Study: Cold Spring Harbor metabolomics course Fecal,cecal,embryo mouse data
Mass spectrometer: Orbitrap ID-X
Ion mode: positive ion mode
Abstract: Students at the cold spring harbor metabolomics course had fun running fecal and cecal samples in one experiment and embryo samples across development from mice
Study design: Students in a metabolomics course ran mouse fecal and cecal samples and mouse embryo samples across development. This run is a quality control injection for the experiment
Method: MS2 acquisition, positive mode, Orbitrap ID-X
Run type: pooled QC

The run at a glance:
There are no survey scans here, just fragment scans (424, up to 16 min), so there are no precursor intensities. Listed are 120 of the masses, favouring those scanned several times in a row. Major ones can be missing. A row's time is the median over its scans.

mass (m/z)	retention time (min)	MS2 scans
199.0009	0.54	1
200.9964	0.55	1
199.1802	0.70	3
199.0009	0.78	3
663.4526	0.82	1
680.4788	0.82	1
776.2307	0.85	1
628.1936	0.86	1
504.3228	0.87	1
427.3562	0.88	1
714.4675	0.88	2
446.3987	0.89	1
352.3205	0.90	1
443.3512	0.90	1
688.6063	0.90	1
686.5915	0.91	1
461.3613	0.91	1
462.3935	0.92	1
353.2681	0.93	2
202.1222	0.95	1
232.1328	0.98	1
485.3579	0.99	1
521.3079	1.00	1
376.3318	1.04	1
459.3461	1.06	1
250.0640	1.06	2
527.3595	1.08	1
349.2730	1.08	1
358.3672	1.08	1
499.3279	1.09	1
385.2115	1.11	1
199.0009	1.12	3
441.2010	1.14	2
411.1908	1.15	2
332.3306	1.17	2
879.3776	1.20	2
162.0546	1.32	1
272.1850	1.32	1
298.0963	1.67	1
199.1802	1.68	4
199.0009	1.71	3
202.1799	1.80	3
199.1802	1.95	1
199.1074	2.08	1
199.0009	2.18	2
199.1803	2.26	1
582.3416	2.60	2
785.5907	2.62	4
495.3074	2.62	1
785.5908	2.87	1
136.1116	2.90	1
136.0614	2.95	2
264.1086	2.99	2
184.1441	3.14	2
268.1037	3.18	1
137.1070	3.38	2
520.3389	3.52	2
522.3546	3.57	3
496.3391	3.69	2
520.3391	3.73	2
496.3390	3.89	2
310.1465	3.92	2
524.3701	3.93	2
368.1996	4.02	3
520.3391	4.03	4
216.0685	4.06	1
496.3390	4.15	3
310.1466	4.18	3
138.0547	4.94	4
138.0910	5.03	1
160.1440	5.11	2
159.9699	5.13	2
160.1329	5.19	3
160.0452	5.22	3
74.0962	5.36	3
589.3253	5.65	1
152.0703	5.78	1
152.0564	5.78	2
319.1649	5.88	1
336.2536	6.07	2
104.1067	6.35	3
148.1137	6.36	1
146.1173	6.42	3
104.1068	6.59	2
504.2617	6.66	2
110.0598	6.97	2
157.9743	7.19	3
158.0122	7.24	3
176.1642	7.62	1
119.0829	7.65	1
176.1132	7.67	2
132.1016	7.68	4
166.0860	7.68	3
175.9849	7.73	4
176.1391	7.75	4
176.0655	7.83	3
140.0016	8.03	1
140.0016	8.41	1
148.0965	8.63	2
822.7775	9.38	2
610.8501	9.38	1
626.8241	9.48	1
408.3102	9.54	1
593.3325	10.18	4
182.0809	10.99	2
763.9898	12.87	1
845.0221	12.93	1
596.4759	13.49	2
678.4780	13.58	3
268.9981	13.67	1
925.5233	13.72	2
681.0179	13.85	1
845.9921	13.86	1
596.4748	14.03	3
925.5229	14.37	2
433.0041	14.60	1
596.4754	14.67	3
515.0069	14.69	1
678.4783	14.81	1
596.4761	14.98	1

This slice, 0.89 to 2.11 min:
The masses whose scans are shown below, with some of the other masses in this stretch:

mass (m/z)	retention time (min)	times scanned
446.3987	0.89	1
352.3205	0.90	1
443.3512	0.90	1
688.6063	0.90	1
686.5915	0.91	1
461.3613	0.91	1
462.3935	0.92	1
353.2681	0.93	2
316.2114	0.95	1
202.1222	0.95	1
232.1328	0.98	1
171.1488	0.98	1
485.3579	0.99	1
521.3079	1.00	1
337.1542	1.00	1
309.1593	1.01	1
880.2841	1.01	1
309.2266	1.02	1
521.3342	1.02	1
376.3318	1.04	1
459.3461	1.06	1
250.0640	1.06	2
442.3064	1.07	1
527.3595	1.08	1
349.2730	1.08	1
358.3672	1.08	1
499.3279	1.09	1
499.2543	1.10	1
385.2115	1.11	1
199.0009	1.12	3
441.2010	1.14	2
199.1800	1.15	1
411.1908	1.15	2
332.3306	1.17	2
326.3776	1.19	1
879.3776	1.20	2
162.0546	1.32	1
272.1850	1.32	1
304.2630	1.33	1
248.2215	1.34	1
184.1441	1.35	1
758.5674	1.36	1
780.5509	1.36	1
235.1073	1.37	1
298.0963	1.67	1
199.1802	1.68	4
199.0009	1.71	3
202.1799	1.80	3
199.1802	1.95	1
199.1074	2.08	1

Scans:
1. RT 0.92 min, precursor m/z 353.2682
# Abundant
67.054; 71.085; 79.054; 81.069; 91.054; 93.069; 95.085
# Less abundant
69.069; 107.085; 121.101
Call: Tentatively the lipid MG 18:3 (C21H36O4, [M+H]+).
Annotated peaks: 121.101: C9H13+ | 107.085: C8H11+ | 95.085: C7H11+ | 93.069: C7H9+ | 91.054: C7H7+ | 81.069: C6H9+ | 79.054: C6H7+ | 71.085: C5H11+ | 69.069: C5H9+ | 67.054: C5H7+

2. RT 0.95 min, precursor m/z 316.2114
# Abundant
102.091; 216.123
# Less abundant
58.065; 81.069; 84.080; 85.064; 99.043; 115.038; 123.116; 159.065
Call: Tentatively COC(=O)CCC(=O)OCCN1C(C)(C)CC(O)CC1(C)C (C16H29NO5, [M+H]+).
Annotated peaks: 216.123: C10H18NO4+ | 159.065: C7H11O4+ | 123.116: C9H15+ | 115.038: C5H7O3+ | 102.091: C5H12NO+ | 99.043: C5H7O2+ | 85.064: C5H9O+ | 84.080: C5H10N+ | 81.069: C6H9+ | 58.065: C3H8N+
Candidates for C16H29NO5 [M+H]+, with the chance of each: COC(=O)CCC(=O)OCCN1C(C)(C)CC(O)CC1(C)C 0.54 | CC1(C)CC(O)CC(C)(C)N1CCOC(=O)CCCC(=O)O (in silico) 0.04 | other 0.42

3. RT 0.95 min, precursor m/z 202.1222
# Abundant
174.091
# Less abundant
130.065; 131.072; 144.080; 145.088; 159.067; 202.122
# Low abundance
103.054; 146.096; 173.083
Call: Tentatively 6-ethoxy-2,4-dimethylquinoline, CCOc1ccc2nc(C)cc(C)c2c1 (C13H15NO, [M+H]+).
Annotated peaks: 202.122: C13H16NO+ precursor | 174.091: C11H12NO+ | 159.067: C10H9NO+• | 146.096: C10H12N+ | 145.088: C10H11N+• | 144.080: C10H10N+ | 131.072: C9H9N+• | 130.065: C9H8N+ | 103.054: C8H7+
Candidates for C13H15NO [M+H]+, with the chance of each: 6-ethoxy-2,4-dimethylquinoline, CCOc1ccc2nc(C)cc(C)c2c1 0.66 | other 0.34

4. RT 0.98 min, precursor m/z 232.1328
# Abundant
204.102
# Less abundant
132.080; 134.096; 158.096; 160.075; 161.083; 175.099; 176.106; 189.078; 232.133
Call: The ion is C14H18NO2+.
Annotated peaks: 232.133: C14H18NO2+ precursor | 189.078: C11H11NO2+• | 176.106: C11H14NO+ | 175.099: C11H13NO+• | 161.083: C10H11NO+• | 160.075: C10H10NO+ | 158.096: C11H12N+ | 134.096: C9H12N+ | 132.080: C9H10N+
Candidates for C14H17NO2 [M+H]+, with the chance of each: 6-ethoxy-2,2,4-trimethylquinolin-8-one, CCOC1=CC(=O)C2=NC(C)(C)C=C(C)C2=C1 0.16 | other 0.84

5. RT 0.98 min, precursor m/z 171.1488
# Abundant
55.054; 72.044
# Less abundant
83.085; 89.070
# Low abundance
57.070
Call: Ion C9H19N2O+, likely [M+H]+ of C9H18N2O; structure open.
Annotated peaks: 89.070: C3H9N2O+ | 83.085: C6H11+ | 72.044: C3H6NO+ | 57.070: C4H9+ | 55.054: C4H7+
Candidates for C9H18N2O [M+H]+, with the chance of each: 3-Cyclohexyl-1,1-dimethylurea, CN(C)C(=O)NC1CCCCC1 0.40 | other 0.60

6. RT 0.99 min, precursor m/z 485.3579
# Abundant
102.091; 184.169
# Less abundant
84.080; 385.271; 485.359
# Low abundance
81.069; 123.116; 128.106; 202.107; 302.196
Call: Ion C26H49N2O6+, likely [M+H]+ of C26H48N2O6; structure open.
Annotated peaks: 485.359: C26H49N2O6+ precursor | 385.271: C25H37O3+ | 184.169: C11H22NO+ | 128.106: C7H14NO+ | 123.116: C9H15+ | 102.091: C5H12NO+ | 84.080: C5H10N+ | 81.069: C6H9+
Candidates for C26H48N2O6 [M+H]+, with the chance of each: CC1(C)CC(OC(=O)CCC(=O)OC2CC(C)(C)N(CCO)C(C)(C)C2)CC(C)(C)N1CCO 0.49 | CCON1C(C)(C)CC(OC(=O)CCC(=O)OC2CC(C)(C)N(OCC)C(C)(C)C2)CC1(C)C 0.05 | other 0.46

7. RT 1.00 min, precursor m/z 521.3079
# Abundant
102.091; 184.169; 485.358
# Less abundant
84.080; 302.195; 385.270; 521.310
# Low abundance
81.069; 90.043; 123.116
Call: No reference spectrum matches. No formula scored well. By mass alone: 123.116 C9H15+, 102.091 C5H12NO+, 84.080 C5H10N+, 81.069 C6H9+. Often a marker: 84.080 (lysine or pipecolate immonium); isomers are possible.

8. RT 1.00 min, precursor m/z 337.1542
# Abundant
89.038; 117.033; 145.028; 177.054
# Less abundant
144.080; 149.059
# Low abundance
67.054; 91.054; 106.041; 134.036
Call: Likely COc1cc(C=CC(=O)NCCc2c[nH]c3ccccc23)ccc1O (C20H20N2O3, [M+H]+).
Annotated peaks: 177.054: C10H9O3+ feruloyl acylium | 149.059: C9H9O2+ | 145.028: C9H5O2+ | 144.080: C10H10N+ | 117.033: C8H5O+ | 91.054: C7H7+ benzyl/tropylium | 89.038: C7H5+ | 67.054: C5H7+
Candidates for C20H20N2O3 [M+H]+, with the chance of each: COc1cc(C=CC(=O)NCCc2c[nH]c3ccccc23)ccc1O 0.74 | other 0.26

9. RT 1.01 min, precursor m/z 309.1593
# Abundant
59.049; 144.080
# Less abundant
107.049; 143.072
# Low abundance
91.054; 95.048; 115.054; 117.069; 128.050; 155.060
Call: Ion C19H21N2O2+, likely [M+H]+ of C19H20N2O2; structure open. Likely class: Indoles and derivatives.
Annotated peaks: 144.080: C10H10N+ | 143.072: C10H9N+• | 117.069: C9H9+ | 115.054: C9H7+ | 107.049: C7H7O+ | 91.054: C7H7+ | 59.049: C3H7O+
Candidates for C19H20N2O2 [M+H]+, with the chance of each: 3-(4-hydroxyphenyl)-N-[2-(1H-indol-3-yl)ethyl]propanamide, O=C(CCc1ccc(O)cc1)NCCc1c[nH]c2ccccc12 (in silico) 0.17 | other 0.83

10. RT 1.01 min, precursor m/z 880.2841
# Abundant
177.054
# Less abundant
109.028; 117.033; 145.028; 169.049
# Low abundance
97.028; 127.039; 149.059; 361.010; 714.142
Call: Tentatively COc1cc(C=CC(=O)OCC2OC(COC(C)=O)(OC3OC(COC(C)=O)C(O)C(OC(C)=O)C3OC(C)=O)C(OC(=O)C=Cc3ccc(O)c(OC)c3)C2O)ccc1O or a related isomer (C40H46O21, [M+NH4]+). Likely class: Carboxylic acids and derivatives.
Annotated peaks: 177.054: C10H9O3+ | 169.049: C8H9O4+ | 149.059: C9H9O2+ | 145.028: C9H5O2+ | 127.039: C6H7O3+ | 117.033: C8H5O+ | 109.028: C6H5O2+

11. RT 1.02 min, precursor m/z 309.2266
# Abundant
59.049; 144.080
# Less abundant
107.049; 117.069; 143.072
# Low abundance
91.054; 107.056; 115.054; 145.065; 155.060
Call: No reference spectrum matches. No formula scored well. By mass alone: 107.049 C7H7O+, 91.054 C7H7+, 59.049 C3H7O+.

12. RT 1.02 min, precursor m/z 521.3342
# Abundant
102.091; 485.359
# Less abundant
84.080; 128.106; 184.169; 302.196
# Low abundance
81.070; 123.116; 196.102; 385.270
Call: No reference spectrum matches. No formula scored well. By mass alone: 128.106 C7H14NO+, 123.116 C9H15+, 102.091 C5H12NO+, 84.080 C5H10N+, 81.070 C6H9+. Often a marker: 84.080 (lysine or pipecolate immonium); isomers are possible.

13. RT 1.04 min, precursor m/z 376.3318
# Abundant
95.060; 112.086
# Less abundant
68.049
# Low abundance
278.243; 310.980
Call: Ion C23H42N3O+, likely [M+H]+ of C23H41N3O; structure open. Likely class: Fatty Acyls.
Annotated peaks: 112.086: C5H10N3+ | 95.060: C5H7N2+ | 68.049: C4H6N+
Candidates for C23H41N3O [M+H]+, with the chance of each: histamine-C18:1, CCCCCCCCC=CCCCCCCCC(=O)NCCc1ncc[nH]1 0.15 | other 0.85

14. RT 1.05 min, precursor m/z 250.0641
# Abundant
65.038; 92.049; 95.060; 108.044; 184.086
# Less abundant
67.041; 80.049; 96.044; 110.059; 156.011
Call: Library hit: Sulfapyridine; C11H11N3O2S; [M+H]+; Nc1ccc(S(=O)(=O)Nc2ccccn2)cc1.
Annotated peaks: 184.086: C11H10N3+ | 156.011: C6H6NO2S+ | 110.059: C6H8NO+ | 108.044: C6H6NO+ | 96.044: C5H6NO+ | 95.060: C5H7N2+ | 92.049: C6H6N+ | 80.049: C5H6N+ | 65.038: C5H5+

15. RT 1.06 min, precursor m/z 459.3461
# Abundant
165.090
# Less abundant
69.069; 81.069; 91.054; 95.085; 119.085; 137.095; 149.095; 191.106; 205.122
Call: The ion is C29H47O4+. Likely class: Prenol lipids.
Annotated peaks: 205.122: C13H17O2+ | 191.106: C12H15O2+ | 165.090: C10H13O2+ | 149.095: C10H13O+ | 137.095: C9H13O+ | 119.085: C9H11+ | 95.085: C7H11+ | 91.054: C7H7+ | 81.069: C6H9+ | 69.069: C5H9+
Candidates for C29H46O4 [M+H]+, with the chance of each: CC(=CCCC(C)CCCC(C)CCCC1(C)CCc2c(C)c(O)c(C)c(C)c2O1)C(=O)O (in silico) 0.14 | Cc1c(C)c2c(c(C=O)c1O)CCC(C)(C(=O)CCC(C)CCCC(C)CCCC(C)C)O2 0.10 | other 0.76

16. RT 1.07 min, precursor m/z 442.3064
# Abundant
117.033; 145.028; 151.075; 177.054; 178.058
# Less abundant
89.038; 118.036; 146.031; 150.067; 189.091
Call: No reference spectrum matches. No formula scored well. By mass alone: 151.075 C9H11O2+, 89.038 C7H5+.

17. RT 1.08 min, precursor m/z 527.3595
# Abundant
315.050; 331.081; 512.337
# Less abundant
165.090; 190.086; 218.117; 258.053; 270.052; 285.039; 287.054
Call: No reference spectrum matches. No formula scored well. By mass alone: 165.090 C10H13O2+.

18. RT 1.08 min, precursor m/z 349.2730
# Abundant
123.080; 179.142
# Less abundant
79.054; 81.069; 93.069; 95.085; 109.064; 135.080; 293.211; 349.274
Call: Ion C22H37O3+, likely [M+H]+ of C22H36O3; structure open.
Annotated peaks: 349.274: C22H37O3+ precursor | 179.142: C12H19O+ | 135.080: C9H11O+ | 123.080: C8H11O+ | 109.064: C7H9O+ | 95.085: C7H11+ | 93.069: C7H9+ | 81.069: C6H9+ | 79.054: C6H7+
Candidates for C22H36O3 [M+H]+, with the chance of each: 12,15-Epoxy-13,14-dimethyleicosa-10,12,14-trienoic acid, CCCCCc1oc(C=CCCCCCCCCC(=O)O)c(C)c1C 0.42 | other 0.58

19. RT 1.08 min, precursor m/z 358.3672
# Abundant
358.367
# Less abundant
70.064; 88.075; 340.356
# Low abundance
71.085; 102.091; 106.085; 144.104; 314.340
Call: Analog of Lauryldiethanolamine (CCCCCCCCCCCCN(CCO)CCO); mass difference +84.0939, +C6H12. That gives C22H47NO2 ([M+H]+). The link is tentative.
Annotated peaks: 358.367: C22H48NO2+ precursor | 340.356: C22H46NO+ | 314.340: C20H44NO+ | 106.085: C4H12NO2+ | 102.091: C5H12NO+ | 88.075: C4H10NO+ | 71.085: C5H11+ | 70.064: C4H8N+

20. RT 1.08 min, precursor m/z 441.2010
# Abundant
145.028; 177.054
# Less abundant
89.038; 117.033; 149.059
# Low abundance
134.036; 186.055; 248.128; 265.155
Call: Likely Diferuloyl putrescine, COc1cc(C=CC(=O)NCCCCNC(=O)C=Cc2ccc(O)c(OC)c2)ccc1O (C24H28N2O6, [M+H]+). Likely class: Cinnamic acids and derivatives.
Annotated peaks: 186.055: C11H8NO2+ | 177.054: C10H9O3+ feruloyl acylium | 149.059: C9H9O2+ | 145.028: C9H5O2+ | 117.033: C8H5O+ | 89.038: C7H5+
Candidates for C24H28N2O6 [M+H]+, with the chance of each: Diferuloyl putrescine, COc1cc(C=CC(=O)NCCCCNC(=O)C=Cc2ccc(O)c(OC)c2)ccc1O 0.85 | other 0.15

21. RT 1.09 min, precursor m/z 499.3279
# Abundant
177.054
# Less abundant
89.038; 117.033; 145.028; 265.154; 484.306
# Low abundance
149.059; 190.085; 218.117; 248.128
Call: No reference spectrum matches. Candidate ion formulas, none certain: C26H48N2O5P+, score 0.16. By mass alone: 89.038 C7H5+.

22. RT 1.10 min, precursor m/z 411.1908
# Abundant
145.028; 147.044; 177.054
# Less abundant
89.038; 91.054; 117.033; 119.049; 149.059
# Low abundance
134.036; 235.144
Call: Likely COc1cc(C=CC(=O)NCCCCNC(=O)C=Cc2ccc(O)cc2)ccc1O (C23H26N2O5, [M+H]+).
Annotated peaks: 177.054: C10H9O3+ feruloyl acylium | 149.059: C9H9O2+ | 147.044: C9H7O2+ coumaroyl acylium | 145.028: C9H5O2+ | 119.049: C8H7O+ | 117.033: C8H5O+ | 91.054: C7H7+ benzyl/tropylium | 89.038: C7H5+
Candidates for C23H26N2O5 [M+H]+, with the chance of each: COc1cc(C=CC(=O)NCCCCNC(=O)C=Cc2ccc(O)cc2)ccc1O 0.72 | Coumaroyl feruloylputrescine, COc1cc(C=CC(=O)N(CCCCN)C(=O)C=Cc2ccc(O)cc2)ccc1O 0.04 | other 0.24

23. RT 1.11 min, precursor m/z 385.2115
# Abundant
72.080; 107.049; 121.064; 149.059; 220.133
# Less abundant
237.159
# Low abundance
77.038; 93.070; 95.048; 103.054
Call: The ion is C22H29N2O4+.
Annotated peaks: 237.159: C13H21N2O2+ | 220.133: C13H18NO2+ | 149.059: C9H9O2+ | 121.064: C8H9O+ | 107.049: C7H7O+ | 103.054: C8H7+ | 95.048: C6H7O+ | 93.070: C7H9+ | 77.038: C6H5+ | 72.080: C4H10N+

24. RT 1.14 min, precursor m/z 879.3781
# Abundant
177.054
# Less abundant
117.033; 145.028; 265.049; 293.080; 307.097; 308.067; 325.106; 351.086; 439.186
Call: Ion C48H55N4O12+, likely [M+H]+ of C48H54N4O12; structure open.
Annotated peaks: 439.186: C27H25N3O3+• | 351.086: C21H11N4O2+ | 177.054: C10H9O3+ | 145.028: C9H5O2+ | 117.033: C8H5O+
Candidates for C48H54N4O12 [M+H]+, with the chance of each: COc1cc(C=CC(=O)NCCCCNC(=O)C=Cc2cc(OC)c3c(c2)C(C(=O)NCCCCNC(=O)C=Cc2ccc(O)c(OC)c2)C(c2ccc(O)c(OC)c2)O3)ccc1O (in silico) 0.14 | other 0.86

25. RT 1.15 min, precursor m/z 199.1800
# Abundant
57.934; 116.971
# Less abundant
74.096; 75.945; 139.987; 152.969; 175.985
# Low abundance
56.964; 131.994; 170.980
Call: Reads as inorganic or metal-containing ion.

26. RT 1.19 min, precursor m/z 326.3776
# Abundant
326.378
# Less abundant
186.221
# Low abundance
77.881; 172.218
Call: Tentatively Didecyl-dimethylammonium, CCCCCCCCCC[N+](C)(C)CCCCCCCCCC or a related isomer (C22H48N, [M]+). Likely class: Organonitrogen compounds.
Annotated peaks: 326.378: C22H48N+ precursor | 186.221: C12H28N+

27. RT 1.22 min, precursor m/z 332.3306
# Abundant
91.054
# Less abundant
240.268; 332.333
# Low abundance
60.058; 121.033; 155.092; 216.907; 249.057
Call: Tentatively Benzyl-dimethyl-tetradecylammonium, CCCCCCCCCCCCCC[N+](C)(C)Cc1ccccc1 or a related isomer (C23H42N, [M]+). Likely class: Benzene and substituted derivatives.
Annotated peaks: 332.333: C23H42N+ precursor | 240.268: C16H34N+ | 91.054: C7H7+

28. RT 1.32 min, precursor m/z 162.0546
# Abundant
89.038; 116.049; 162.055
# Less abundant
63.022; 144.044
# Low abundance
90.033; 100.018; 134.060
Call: Tentatively 2,4-Quinolinediol, Oc1cc(O)c2ccccc2n1 (C9H7NO2, [M+H]+). Likely class: Quinolines and derivatives.
Annotated peaks: 162.055: C9H8NO2+ precursor | 144.044: C9H6NO+ | 134.060: C8H8NO+ | 116.049: C8H6N+ | 89.038: C7H5+ | 63.022: C5H3+
Candidates for C9H7NO2 [M+H]+, with the chance of each: 2,4-Quinolinediol, Oc1cc(O)c2ccccc2n1 0.62 | 2,8-Quinolinediol, O=c1ccc2cccc(O)c2[nH]1 0.04 | other 0.34

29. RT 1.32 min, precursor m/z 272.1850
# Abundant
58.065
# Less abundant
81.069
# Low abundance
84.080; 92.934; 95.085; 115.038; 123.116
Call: The ion is C14H26NO4+.
Annotated peaks: 123.116: C9H15+ | 115.038: C5H7O3+ | 95.085: C7H11+ | 84.080: C5H10N+ | 81.069: C6H9+ | 58.065: C3H8N+

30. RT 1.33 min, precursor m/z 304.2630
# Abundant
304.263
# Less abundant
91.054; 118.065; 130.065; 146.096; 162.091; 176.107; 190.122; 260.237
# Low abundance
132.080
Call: The ion is C20H34NO+.
Annotated peaks: 304.263: C20H34NO+ precursor | 190.122: C12H16NO+ | 176.107: C11H14NO+ | 162.091: C10H12NO+ | 146.096: C10H12N+ | 132.080: C9H10N+ | 130.065: C9H8N+ | 118.065: C8H8N+ | 91.054: C7H7+

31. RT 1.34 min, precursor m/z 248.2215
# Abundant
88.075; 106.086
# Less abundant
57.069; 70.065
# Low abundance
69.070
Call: The ion is C13H30NO3+. Likely class: Organonitrogen compounds.
Annotated peaks: 106.086: C4H12NO2+ | 88.075: C4H10NO+ | 70.065: C4H8N+ | 69.070: C5H9+ | 57.069: C4H9+

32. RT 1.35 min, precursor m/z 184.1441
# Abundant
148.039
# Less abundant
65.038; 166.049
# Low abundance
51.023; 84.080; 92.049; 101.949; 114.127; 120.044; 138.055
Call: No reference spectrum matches. No formula scored well. By mass alone: 114.127 C7H16N+, 84.080 C5H10N+, 65.038 C5H5+, 51.023 C4H3+.

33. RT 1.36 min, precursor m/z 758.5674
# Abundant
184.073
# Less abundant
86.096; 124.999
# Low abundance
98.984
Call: phosphatidylcholine; PC 34:2; C42H80NO8P; [M+H]+.
Annotated peaks: 184.073: C5H15NO4P+ | 124.999: C2H6O4P+ | 98.984: H4O4P+ | 86.096: C5H12N+

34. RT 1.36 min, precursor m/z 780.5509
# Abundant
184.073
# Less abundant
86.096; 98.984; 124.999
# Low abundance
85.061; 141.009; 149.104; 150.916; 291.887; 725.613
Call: Comes out with scan 33, and the two masses fit one molecule, C42H80NO8P, as [M+H]+ there and [M+Na]+ here. Going by this scan only: PC 36:5, C44H78NO8P, [M+H]+; phosphatidylcholine by its class-specific fragments.
Annotated peaks: 184.073: C5H15NO4P+ | 124.999: C2H6O4P+ | 98.984: H4O4P+ | 86.096: C5H12N+

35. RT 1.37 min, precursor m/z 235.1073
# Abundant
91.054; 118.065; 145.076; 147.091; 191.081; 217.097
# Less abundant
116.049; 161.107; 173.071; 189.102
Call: Tentatively 4-(2-hydroxyethyl)-6,7-dimethyl-1H-quinoxaline-2,3-dione, Cc1cc2[nH]c(=O)c(=O)n(CCO)c2cc1C (C12H14N2O3, [M+H]+).
Annotated peaks: 217.097: C12H13N2O2+ | 191.081: C10H11N2O2+ | 189.102: C11H13N2O+ | 173.071: C10H9N2O+ | 161.107: C10H13N2+ | 147.091: C9H11N2+ | 145.076: C9H9N2+ | 118.065: C8H8N+ | 116.049: C8H6N+ | 91.054: C7H7+
Candidates for C12H14N2O3 [M+H]+, with the chance of each: 4-(2-hydroxyethyl)-6,7-dimethyl-1H-quinoxaline-2,3-dione, Cc1cc2[nH]c(=O)c(=O)n(CCO)c2cc1C 0.57 | other 0.43

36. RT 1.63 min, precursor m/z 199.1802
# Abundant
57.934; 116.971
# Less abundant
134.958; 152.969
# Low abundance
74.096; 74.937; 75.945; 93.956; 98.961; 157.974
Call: Reads as inorganic or metal-containing ion.

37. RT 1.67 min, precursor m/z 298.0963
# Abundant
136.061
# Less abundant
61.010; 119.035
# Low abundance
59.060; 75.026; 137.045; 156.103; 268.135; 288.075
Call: Level 2: 5'-methylthioadenosine | C11H15N5O3S | [M+H]+ | C1(n2cnc3c(N)ncnc32)OC(CSC)C(O)C1O.
Annotated peaks: 137.045: C5H5N4O+ | 136.061: C5H6N5+ protonated adenine | 119.035: C5H3N4+ | 75.026: C3H7S+ | 61.010: C2H5S+

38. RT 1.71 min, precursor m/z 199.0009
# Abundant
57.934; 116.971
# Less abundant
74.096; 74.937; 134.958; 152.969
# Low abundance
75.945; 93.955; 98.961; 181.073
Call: Reads as inorganic or metal-containing ion.

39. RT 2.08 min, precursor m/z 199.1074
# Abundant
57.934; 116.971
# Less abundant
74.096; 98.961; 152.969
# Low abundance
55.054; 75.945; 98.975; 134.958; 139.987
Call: Best ion formula, uncertain: C9H15N2O3+. The call may need more than this one scan. Much of the strong signal is not assigned to this ion.

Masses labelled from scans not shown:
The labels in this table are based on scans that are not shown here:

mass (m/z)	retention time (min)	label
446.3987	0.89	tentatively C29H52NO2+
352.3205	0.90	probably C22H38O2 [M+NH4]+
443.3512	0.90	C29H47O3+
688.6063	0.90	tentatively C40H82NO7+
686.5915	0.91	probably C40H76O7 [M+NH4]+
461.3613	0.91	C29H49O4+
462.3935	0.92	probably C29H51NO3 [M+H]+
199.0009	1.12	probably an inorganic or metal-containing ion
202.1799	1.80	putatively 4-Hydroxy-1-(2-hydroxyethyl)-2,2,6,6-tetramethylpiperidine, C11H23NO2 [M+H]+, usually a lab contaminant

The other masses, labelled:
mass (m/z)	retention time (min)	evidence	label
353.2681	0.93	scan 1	tentatively MG 18:3, C21H36O4 [M+H]+
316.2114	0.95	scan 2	tentatively COC(=O)CCC(=O)OCCN1C(C)(C)CC(O)CC1(C)C, C16H29NO5 [M+H]+, usually a lab contaminant
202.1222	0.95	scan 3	tentatively 6-ethoxy-2,4-dimethylquinoline, C13H15NO [M+H]+
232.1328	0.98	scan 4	C14H18NO2+
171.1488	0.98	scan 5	probably C9H18N2O [M+H]+
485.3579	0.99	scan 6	probably C26H48N2O6 [M+H]+
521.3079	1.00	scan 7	unknown
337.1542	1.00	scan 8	likely COc1cc(C=CC(=O)NCCc2c[nH]c3ccccc23)ccc1O, C20H20N2O3 [M+H]+
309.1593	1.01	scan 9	probably C19H20N2O2 [M+H]+
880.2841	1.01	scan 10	tentatively COc1cc(C=CC(=O)OCC2OC(COC(C)=O)(OC3OC(COC(C)=O)C(O)C(OC(C)=O)C3OC(C)=O)C(OC(=O)C=Cc3ccc(O)c(OC)c3)C2O)ccc1O or an isomer, C40H46O21 [M+NH4]+
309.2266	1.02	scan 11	unknown
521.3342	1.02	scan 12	unknown
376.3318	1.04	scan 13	probably C23H41N3O [M+H]+
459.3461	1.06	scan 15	C29H47O4+
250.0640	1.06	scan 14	putatively Sulfapyridine, C11H11N3O2S [M+H]+, often an added standard
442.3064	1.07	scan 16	unknown
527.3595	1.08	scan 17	unknown
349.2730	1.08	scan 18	probably C22H36O3 [M+H]+
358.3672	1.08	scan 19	probably C22H47NO2 [M+H]+
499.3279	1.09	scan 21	unknown
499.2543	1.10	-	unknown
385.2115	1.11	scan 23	C22H29N2O4+
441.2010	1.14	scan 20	likely Diferuloyl putrescine, C24H28N2O6 [M+H]+
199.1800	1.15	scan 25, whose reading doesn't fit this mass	unknown
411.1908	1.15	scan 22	likely COc1cc(C=CC(=O)NCCCCNC(=O)C=Cc2ccc(O)cc2)ccc1O, C23H26N2O5 [M+H]+
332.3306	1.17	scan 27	tentatively Benzyl-dimethyl-tetradecylammonium or an isomer, C23H42N [M]+, usually a lab contaminant
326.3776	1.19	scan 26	tentatively Didecyl-dimethylammonium or an isomer, C22H48N [M]+, usually a lab contaminant
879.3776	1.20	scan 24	probably C48H54N4O12 [M+H]+
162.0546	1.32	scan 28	tentatively 2,4-Quinolinediol, C9H7NO2 [M+H]+
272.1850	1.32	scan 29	C14H26NO4+
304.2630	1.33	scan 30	C20H34NO+
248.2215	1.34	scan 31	C13H30NO3+
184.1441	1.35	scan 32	unknown
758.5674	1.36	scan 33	PC 34:2, C42H80NO8P [M+H]+
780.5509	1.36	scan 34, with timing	PC 36:5, C44H78NO8P [M+H]+, though it may just be [M+Na]+ of the molecule that gives 758.5674 (PC 34:2)
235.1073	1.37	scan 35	tentatively 4-(2-hydroxyethyl)-6,7-dimethyl-1H-quinoxaline-2,3-dione, C12H14N2O3 [M+H]+
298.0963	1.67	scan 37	putatively 5'-methylthioadenosine, C11H15N5O3S [M+H]+
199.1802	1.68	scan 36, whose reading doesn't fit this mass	unknown
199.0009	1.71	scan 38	probably an inorganic or metal-containing ion
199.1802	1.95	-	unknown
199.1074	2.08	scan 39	tentatively C9H15N2O3+ (the spectrum may be mixed)